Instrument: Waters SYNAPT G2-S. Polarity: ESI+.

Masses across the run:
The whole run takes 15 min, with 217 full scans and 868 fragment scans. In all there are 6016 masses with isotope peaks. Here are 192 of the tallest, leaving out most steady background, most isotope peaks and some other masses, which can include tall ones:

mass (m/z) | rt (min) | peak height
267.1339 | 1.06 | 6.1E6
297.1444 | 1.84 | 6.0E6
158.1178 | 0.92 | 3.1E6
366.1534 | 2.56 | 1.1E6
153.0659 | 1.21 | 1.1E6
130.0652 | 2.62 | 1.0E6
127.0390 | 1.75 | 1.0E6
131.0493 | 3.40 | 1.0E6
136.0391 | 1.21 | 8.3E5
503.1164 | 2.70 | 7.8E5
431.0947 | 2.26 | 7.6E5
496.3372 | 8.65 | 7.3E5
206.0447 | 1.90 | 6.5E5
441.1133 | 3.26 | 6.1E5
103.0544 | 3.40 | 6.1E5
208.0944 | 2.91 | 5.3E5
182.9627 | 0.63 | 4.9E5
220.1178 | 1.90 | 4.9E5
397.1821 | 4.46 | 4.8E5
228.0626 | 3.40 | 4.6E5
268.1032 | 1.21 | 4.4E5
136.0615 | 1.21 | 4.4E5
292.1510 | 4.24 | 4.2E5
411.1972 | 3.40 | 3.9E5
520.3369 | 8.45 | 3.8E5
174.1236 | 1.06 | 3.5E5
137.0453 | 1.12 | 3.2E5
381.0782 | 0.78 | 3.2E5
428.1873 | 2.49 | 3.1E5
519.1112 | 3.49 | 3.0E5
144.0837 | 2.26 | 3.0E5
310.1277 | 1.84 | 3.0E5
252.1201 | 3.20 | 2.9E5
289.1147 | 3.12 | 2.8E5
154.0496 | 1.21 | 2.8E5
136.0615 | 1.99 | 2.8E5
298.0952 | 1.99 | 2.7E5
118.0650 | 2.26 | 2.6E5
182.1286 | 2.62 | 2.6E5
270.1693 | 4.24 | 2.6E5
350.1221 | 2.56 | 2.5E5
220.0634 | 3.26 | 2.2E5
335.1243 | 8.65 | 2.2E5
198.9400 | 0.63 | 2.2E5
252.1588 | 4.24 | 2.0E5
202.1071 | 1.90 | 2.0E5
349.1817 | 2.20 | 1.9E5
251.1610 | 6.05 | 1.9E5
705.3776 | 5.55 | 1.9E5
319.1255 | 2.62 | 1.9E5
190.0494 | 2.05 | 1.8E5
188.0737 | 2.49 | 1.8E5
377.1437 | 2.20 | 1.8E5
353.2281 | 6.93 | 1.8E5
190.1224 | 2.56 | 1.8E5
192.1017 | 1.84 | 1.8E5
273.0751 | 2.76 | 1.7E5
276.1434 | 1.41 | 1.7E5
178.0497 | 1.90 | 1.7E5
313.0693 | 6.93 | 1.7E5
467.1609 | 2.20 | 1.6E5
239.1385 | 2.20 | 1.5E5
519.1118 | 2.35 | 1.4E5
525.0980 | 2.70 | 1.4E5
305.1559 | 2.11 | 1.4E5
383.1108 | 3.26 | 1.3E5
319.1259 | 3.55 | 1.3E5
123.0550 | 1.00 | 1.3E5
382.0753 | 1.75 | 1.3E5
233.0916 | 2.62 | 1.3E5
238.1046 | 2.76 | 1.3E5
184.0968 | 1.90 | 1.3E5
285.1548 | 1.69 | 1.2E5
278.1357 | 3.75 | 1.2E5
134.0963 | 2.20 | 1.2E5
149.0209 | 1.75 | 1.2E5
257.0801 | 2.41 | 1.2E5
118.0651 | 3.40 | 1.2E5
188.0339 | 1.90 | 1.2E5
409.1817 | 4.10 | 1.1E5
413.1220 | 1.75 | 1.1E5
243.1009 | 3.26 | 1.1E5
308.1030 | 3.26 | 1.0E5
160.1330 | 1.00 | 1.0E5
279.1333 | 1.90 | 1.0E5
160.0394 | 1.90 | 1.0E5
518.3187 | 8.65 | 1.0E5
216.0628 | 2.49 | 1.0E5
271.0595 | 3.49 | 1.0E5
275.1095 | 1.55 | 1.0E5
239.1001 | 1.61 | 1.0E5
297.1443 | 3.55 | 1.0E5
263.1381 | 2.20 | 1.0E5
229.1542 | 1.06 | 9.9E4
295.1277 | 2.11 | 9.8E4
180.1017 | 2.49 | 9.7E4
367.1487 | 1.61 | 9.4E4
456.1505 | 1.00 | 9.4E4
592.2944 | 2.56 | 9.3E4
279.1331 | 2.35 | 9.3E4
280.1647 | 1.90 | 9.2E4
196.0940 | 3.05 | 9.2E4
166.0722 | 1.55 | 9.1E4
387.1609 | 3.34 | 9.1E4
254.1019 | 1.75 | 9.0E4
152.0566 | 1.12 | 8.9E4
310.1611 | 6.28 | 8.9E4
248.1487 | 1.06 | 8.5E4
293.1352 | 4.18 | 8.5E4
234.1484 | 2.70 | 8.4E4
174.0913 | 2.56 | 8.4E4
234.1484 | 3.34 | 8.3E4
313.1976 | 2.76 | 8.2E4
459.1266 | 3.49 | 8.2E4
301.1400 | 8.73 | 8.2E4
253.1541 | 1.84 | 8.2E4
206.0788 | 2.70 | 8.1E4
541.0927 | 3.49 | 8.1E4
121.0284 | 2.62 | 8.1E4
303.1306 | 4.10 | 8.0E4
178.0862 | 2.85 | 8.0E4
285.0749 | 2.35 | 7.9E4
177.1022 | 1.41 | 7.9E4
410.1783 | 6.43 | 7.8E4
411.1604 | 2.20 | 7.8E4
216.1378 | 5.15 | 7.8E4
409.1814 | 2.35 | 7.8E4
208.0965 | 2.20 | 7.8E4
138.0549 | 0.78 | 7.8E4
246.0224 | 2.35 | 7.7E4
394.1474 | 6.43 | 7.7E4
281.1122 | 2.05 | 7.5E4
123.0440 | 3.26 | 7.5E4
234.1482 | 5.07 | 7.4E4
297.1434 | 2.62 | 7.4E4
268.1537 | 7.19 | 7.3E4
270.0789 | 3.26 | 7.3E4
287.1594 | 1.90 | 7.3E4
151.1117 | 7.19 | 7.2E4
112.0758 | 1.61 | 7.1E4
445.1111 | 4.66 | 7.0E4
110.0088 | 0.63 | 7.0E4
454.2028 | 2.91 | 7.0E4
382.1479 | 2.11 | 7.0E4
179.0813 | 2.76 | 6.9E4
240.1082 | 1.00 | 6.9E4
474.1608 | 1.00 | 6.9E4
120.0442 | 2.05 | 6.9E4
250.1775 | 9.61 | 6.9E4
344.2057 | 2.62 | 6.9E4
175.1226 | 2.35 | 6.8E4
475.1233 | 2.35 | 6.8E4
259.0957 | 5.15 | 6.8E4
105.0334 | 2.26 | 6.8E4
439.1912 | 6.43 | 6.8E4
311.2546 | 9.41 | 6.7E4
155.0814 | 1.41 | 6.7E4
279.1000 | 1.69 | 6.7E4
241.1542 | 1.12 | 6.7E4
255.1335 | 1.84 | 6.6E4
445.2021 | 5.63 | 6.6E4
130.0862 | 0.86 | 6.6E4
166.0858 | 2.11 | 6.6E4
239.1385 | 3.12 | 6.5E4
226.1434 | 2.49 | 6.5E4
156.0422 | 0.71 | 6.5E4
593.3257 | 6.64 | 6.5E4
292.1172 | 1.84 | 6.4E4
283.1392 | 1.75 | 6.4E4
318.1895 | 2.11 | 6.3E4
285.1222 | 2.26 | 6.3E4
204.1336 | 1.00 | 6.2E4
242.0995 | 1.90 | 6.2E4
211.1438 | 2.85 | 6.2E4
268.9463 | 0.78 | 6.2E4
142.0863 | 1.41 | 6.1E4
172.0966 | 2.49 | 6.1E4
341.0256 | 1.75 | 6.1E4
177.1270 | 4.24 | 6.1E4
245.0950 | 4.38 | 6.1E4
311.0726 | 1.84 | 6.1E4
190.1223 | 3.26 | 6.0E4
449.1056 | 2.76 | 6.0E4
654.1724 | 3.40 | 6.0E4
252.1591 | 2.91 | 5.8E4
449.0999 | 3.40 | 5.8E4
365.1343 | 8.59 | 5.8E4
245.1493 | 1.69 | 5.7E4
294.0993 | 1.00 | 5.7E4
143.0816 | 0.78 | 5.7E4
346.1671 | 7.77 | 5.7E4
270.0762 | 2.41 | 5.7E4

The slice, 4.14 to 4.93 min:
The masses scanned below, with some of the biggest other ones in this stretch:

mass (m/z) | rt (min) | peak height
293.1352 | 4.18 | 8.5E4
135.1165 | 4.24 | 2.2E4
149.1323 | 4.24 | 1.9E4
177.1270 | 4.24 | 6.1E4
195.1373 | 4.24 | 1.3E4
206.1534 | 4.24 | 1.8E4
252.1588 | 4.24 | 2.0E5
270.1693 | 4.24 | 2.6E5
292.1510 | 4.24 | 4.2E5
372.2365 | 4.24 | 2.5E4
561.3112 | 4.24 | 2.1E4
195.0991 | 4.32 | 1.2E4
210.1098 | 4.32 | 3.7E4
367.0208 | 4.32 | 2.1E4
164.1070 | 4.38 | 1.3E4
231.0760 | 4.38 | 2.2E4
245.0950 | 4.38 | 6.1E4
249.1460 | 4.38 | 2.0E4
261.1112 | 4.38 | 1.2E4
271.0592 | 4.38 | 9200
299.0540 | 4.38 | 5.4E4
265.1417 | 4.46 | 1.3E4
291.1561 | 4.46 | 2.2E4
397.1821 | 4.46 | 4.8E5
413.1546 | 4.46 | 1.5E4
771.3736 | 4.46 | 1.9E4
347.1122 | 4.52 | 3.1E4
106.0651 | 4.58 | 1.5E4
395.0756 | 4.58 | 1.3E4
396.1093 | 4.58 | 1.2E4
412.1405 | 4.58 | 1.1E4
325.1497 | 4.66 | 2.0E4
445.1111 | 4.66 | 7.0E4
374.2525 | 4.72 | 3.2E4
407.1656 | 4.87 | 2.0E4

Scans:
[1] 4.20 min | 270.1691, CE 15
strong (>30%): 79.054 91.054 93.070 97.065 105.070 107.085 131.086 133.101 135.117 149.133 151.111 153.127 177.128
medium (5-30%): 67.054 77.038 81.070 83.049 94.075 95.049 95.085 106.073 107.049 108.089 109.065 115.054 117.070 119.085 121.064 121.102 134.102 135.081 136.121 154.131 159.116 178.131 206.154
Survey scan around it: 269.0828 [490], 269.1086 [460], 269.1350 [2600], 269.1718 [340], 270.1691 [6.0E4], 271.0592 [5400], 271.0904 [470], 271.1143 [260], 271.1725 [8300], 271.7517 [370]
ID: Likely formula C14H23NO4 ([M+H]+, ion C14H24NO4+). (p = 0.96). Class: Carboxylic acids and derivatives.
Peaks: 206.154 = C13H20NO+ loss of CH2O2 + H2O; 177.128 = C12H17O+ loss of C2H7NO3; 159.116 = C12H15+; 153.127 = C10H17O+; 151.111 = C10H15O+; 149.133 = C11H17+; 135.117 = C10H15+; 135.081 = C9H11O+; 133.101 = C10H13+; 131.086 = C10H11+; 121.102 = C9H13+; 121.064 = C8H9O+; 119.085 = C9H11+; 117.070 = C9H9+; 115.054 = C9H7+; 109.065 = C7H9O+; 107.085 = C8H11+; 107.049 = C7H7O+; 105.070 = C8H9+; 97.065 = C6H9O+; 95.085 = C7H11+; 95.049 = C6H7O+; 93.070 = C7H9+; 91.054 = C7H7+; 83.049 = C5H7O+; 81.070 = C6H9+; 79.054 = C6H7+; 77.038 = C6H5+; 67.054 = C5H7+
Chance of each structure for C14H23NO4 [M+H]+: 0.12 CCCCCC1C(=O)CCC1CC(=O)NCC(=O)O (in silico); 0.88 not listed

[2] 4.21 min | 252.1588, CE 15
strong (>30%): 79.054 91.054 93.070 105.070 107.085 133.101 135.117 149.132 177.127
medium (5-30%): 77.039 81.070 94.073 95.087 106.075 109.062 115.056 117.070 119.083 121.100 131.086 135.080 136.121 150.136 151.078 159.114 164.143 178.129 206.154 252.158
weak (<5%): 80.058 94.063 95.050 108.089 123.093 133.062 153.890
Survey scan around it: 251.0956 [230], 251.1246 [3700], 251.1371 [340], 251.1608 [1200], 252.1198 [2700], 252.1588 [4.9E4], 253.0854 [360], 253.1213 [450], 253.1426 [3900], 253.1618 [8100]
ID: Elutes with scan 1, and the two masses fit one molecule, C14H23NO4, as [M+H]+ there and [M+H-H2O]+ here. So this ion is probably C14H22NO3+.
Peaks: 252.158 = C14H22NO3+ (precursor); 206.154 = C13H20NO+ loss of CH2O2; 177.127 = C12H17O+ loss of C2H5NO2; 164.143 = C11H18N+ loss of C3H4O3; 149.132 = C11H17+; 135.117 = C10H15+; 135.080 = C9H11O+; 133.101 = C10H13+; 131.086 = C10H11+; 121.100 = C9H13+; 117.070 = C9H9+; 107.085 = C8H11+; 105.070 = C8H9+; 95.050 = C6H7O+; 93.070 = C7H9+; 91.054 = C7H7+; 81.070 = C6H9+; 79.054 = C6H7+; 77.039 = C6H5+

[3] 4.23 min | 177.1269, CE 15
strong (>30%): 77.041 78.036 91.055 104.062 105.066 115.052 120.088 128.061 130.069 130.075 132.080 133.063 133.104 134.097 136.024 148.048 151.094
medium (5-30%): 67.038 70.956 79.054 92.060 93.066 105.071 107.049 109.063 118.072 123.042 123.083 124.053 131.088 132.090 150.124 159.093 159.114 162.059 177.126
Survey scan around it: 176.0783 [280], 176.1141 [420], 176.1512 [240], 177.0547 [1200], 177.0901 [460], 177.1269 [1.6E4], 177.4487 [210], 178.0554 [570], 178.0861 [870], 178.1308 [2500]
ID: Appears at about the same time as scan 1, whose fragments include this mass, so it may be a piece formed before the scan. Going by this scan only: Ion formula probably C12H17O+. Much of the strong signal is not assigned to this ion.

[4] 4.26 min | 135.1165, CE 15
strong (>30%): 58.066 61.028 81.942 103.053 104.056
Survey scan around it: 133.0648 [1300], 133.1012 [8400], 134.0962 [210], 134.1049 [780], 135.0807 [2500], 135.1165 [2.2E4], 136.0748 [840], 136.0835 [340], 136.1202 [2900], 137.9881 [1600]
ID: Comes out with scan 1, whose fragments include this mass, so it may be a piece formed before the scan. Without that clue: Ion formula probably C10H15+. Much of the strong signal is not assigned to this ion.

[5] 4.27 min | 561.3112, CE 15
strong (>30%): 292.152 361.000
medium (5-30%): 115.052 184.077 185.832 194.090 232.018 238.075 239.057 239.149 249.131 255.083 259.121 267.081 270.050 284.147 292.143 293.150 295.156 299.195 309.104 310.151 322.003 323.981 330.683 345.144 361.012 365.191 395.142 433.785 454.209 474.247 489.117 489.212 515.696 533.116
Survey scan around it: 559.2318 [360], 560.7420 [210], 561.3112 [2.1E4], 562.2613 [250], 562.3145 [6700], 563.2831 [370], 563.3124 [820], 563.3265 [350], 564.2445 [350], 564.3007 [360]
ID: Elutes with scan 1, and the two masses fit one molecule, C14H23NO4, as [M+H]+ there and [2M+Na]+ here. The ion is then C28H46N2NaO8+.
Peaks: 345.144 = C16H22N2NaO5+; 309.104 = C12H18N2NaO6+; 295.156 = C19H21NO2+•; 292.152 = C14H23NNaO4+; 284.147 = C12H23NNaO5+; 239.149 = C10H23O6+

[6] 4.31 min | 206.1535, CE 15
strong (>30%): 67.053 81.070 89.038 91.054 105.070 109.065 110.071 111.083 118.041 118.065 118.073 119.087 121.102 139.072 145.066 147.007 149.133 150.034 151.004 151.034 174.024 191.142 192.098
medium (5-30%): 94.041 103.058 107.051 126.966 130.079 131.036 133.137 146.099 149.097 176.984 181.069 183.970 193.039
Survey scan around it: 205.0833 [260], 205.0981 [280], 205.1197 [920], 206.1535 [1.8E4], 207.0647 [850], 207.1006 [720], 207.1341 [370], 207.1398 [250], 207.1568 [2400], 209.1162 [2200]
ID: Appears at about the same time as scan 1, whose fragments include this mass, so it may be a piece broken off in the ion source. Without that clue: Ion formula probably C13H20NO+. Much of the strong signal is not assigned to this ion.

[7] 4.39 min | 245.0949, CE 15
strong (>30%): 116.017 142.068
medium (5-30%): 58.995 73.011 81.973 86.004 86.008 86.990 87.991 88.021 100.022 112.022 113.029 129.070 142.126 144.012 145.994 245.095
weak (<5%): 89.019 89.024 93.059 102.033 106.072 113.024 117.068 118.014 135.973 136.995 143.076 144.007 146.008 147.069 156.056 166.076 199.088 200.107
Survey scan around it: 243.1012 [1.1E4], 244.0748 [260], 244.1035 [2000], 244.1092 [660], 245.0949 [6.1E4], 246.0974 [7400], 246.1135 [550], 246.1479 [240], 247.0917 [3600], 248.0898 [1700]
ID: Ion formula probably C10H17N2O3S+. (p = 0.59).
Peaks: 245.095 = C10H17N2O3S+ (precursor); 144.012 = C5H6NO2S+; 142.068 = C7H12NS+; 129.070 = C10H9+; 116.017 = C4H6NOS+; 112.022 = C5H6NS+; 100.022 = C4H6NS+; 88.021 = C3H6NS+; 86.990 = C3H3OS+; 73.011 = C3H5S+; 58.995 = C2H3S+

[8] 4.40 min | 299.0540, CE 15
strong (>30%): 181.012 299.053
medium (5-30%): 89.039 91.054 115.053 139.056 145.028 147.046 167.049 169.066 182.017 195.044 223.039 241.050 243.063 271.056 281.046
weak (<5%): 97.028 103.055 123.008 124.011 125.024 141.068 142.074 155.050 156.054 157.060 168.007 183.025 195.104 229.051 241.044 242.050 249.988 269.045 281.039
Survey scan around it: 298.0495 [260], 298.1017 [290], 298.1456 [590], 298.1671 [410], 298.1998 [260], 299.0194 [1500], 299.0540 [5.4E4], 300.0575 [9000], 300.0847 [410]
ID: Likely formula C16H10O6 ([M+H]+, ion C16H11O6+). (p = 0.92).
Peaks: 299.053 = C16H11O6+ (precursor); 281.046 = C16H9O5+ loss of H2O; 269.045 = C15H9O5+ loss of CH2O; 241.050 = C14H9O4+ loss of C2H2O2; 195.044 = C13H7O2+; 181.012 = C8H5O5+; 169.066 = C12H9O+; 167.049 = C12H7O+; 155.050 = C11H7O+; 145.028 = C9H5O2+; 125.024 = C6H5O3+; 115.053 = C9H7+; 97.028 = C5H5O2+; 89.039 = C7H5+
Chance of each structure for C16H10O6 [M+H]+: 0.05 Irisone B, O=c1c(-c2ccccc2O)coc2cc3c(c(O)c12)OCO3; 0.05 8,9-dihydroxy-7-phenyl-[1,3]dioxolo[4,5-g]chromen-6-one, O=c1oc2cc3c(c(O)c2c(O)c1-c1ccccc1)OCO3; 0.90 not listed

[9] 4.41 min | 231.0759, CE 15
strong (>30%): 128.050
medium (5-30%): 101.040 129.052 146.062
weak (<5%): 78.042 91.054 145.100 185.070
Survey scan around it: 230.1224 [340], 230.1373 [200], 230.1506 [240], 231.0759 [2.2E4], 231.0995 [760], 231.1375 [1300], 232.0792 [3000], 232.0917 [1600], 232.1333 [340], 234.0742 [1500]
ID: Ion formula probably C12H11N2O3+. (p = 0.82).
Peaks: 128.050 = C9H6N+; 91.054 = C7H7+
Chance of each structure for C12H10N2O3 [M+H]+: 0.20 2-(quinoline-2-carbonylamino)acetic acid, O=C(O)CNC(=O)c1ccc2ccccc2n1; 0.80 not listed

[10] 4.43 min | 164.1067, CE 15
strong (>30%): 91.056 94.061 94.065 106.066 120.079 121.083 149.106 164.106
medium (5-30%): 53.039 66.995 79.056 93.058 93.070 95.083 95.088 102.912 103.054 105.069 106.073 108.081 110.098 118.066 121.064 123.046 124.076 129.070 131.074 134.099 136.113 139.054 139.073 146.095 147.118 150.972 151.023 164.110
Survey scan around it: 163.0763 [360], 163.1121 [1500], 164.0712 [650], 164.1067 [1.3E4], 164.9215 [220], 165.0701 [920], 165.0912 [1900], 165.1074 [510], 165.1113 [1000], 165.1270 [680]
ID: Ion formula probably C10H14NO+. A better scan would help confirm this.

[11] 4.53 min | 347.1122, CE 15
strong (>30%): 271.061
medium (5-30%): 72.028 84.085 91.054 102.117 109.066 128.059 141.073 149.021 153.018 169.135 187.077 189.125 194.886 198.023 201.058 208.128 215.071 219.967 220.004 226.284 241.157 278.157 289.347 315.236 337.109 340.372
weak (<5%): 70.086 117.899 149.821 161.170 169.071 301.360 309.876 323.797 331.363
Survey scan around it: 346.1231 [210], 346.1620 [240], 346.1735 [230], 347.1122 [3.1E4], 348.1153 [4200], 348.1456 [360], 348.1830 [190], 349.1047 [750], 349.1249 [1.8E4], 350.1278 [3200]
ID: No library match. No formula scored well. Neutral losses: C5H8O4 to 215.071. Low-mass fragments fit 91.054 C7H7+.

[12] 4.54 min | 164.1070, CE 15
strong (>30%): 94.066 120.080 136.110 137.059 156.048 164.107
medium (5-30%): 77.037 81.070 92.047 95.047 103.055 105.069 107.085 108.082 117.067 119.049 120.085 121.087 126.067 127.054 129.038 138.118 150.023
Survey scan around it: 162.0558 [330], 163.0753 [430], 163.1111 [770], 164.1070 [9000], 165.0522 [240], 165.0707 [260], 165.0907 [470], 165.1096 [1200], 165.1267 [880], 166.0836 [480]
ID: Ion formula probably C10H14NO+.

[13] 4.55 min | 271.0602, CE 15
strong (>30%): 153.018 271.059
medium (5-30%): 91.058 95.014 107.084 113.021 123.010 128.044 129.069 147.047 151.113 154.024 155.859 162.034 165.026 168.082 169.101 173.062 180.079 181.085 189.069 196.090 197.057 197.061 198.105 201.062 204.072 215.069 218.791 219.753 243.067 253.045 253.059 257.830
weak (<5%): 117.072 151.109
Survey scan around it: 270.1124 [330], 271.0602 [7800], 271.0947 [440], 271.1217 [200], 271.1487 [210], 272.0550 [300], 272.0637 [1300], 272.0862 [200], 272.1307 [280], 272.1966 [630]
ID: Ion formula probably C15H11O5+.

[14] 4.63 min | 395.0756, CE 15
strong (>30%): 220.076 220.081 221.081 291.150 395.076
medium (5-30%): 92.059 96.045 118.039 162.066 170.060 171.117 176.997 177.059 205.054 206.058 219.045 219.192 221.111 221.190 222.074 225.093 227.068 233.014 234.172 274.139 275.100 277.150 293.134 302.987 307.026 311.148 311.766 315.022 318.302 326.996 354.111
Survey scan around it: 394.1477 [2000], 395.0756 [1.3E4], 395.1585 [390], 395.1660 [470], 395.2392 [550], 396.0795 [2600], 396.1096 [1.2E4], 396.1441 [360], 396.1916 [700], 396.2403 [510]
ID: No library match. No formula scored well. Neutral losses: C6H8O6 to 219.045. Low-mass fragments fit 171.117 C13H15+, 96.045 C5H6NO+.

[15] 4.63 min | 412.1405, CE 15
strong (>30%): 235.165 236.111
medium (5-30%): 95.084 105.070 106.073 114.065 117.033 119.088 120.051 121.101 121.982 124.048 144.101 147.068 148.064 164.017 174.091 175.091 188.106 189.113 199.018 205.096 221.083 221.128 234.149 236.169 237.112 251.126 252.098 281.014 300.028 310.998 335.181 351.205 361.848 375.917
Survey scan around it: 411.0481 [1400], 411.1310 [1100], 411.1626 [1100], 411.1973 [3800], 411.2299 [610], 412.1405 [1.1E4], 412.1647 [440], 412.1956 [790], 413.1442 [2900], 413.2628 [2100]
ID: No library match. No formula scored well. Neutral losses: C6H8O6 to 236.111. Low-mass fragments fit 121.101 C9H13+, 105.070 C8H9+.

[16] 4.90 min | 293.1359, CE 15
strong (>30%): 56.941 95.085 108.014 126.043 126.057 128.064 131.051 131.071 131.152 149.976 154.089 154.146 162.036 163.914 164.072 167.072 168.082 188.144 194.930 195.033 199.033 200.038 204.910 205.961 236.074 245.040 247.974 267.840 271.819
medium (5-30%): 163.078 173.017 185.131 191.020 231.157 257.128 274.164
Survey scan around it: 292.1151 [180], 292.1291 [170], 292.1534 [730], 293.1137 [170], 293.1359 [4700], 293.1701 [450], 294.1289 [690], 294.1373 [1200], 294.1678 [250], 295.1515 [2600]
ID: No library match. No formula scored well. Low-mass fragments fit 95.085 C7H11+.

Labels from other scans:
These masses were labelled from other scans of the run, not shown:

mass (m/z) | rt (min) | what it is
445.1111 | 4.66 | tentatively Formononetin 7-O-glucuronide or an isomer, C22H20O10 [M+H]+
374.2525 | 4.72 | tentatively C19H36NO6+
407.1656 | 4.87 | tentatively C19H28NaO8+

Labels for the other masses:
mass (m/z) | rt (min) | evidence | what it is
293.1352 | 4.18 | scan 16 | no label
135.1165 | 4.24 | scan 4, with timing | C10H15+, probably an in-source fragment of the molecule that gives 270.1693 (C14H23NO4)
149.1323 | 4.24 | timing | probably an in-source fragment of the molecule that gives 270.1693 (C14H23NO4)
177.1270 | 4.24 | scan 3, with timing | C12H17O+, probably an in-source fragment of the molecule that gives 270.1693 (C14H23NO4)
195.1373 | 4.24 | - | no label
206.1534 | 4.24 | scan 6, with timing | C13H20NO+, probably an in-source fragment of the molecule that gives 270.1693 (C14H23NO4)
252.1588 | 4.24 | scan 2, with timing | probably [M+H-H2O]+ of the molecule that gives 270.1693 (C14H23NO4)
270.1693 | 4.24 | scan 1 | probably C14H23NO4 [M+H]+
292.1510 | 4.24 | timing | probably [M+Na]+ of the molecule that gives 270.1693 (C14H23NO4)
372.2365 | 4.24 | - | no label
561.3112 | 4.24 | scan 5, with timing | probably [2M+Na]+ of the molecule that gives 270.1693 (C14H23NO4)
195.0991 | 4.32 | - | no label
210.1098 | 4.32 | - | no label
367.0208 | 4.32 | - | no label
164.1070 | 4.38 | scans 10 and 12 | tentatively C10H14NO+
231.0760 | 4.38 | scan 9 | tentatively C12H11N2O3+
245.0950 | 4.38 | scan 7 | tentatively C10H17N2O3S+
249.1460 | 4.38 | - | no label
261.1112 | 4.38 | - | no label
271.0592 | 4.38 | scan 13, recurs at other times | tentatively C15H11O5+ (perhaps background, or a peak's tail)
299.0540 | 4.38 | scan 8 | probably C16H10O6 [M+H]+
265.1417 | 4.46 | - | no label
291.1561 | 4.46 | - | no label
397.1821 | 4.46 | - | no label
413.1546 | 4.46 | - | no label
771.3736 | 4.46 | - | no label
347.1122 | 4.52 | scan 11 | no label
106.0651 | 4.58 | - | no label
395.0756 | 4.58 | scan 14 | no label
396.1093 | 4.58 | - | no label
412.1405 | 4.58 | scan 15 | no label
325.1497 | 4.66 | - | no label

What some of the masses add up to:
- At 4.24 min, 8 masses probably come from one molecule, C14H23NO4: 270.1693 [M+H]+, 292.1510 [M+Na]+, 252.1588 [M+H-H2O]+, 561.3112 [2M+Na]+, 135.1165 fragment, 149.1323 fragment, 177.1270 fragment and 206.1534 fragment.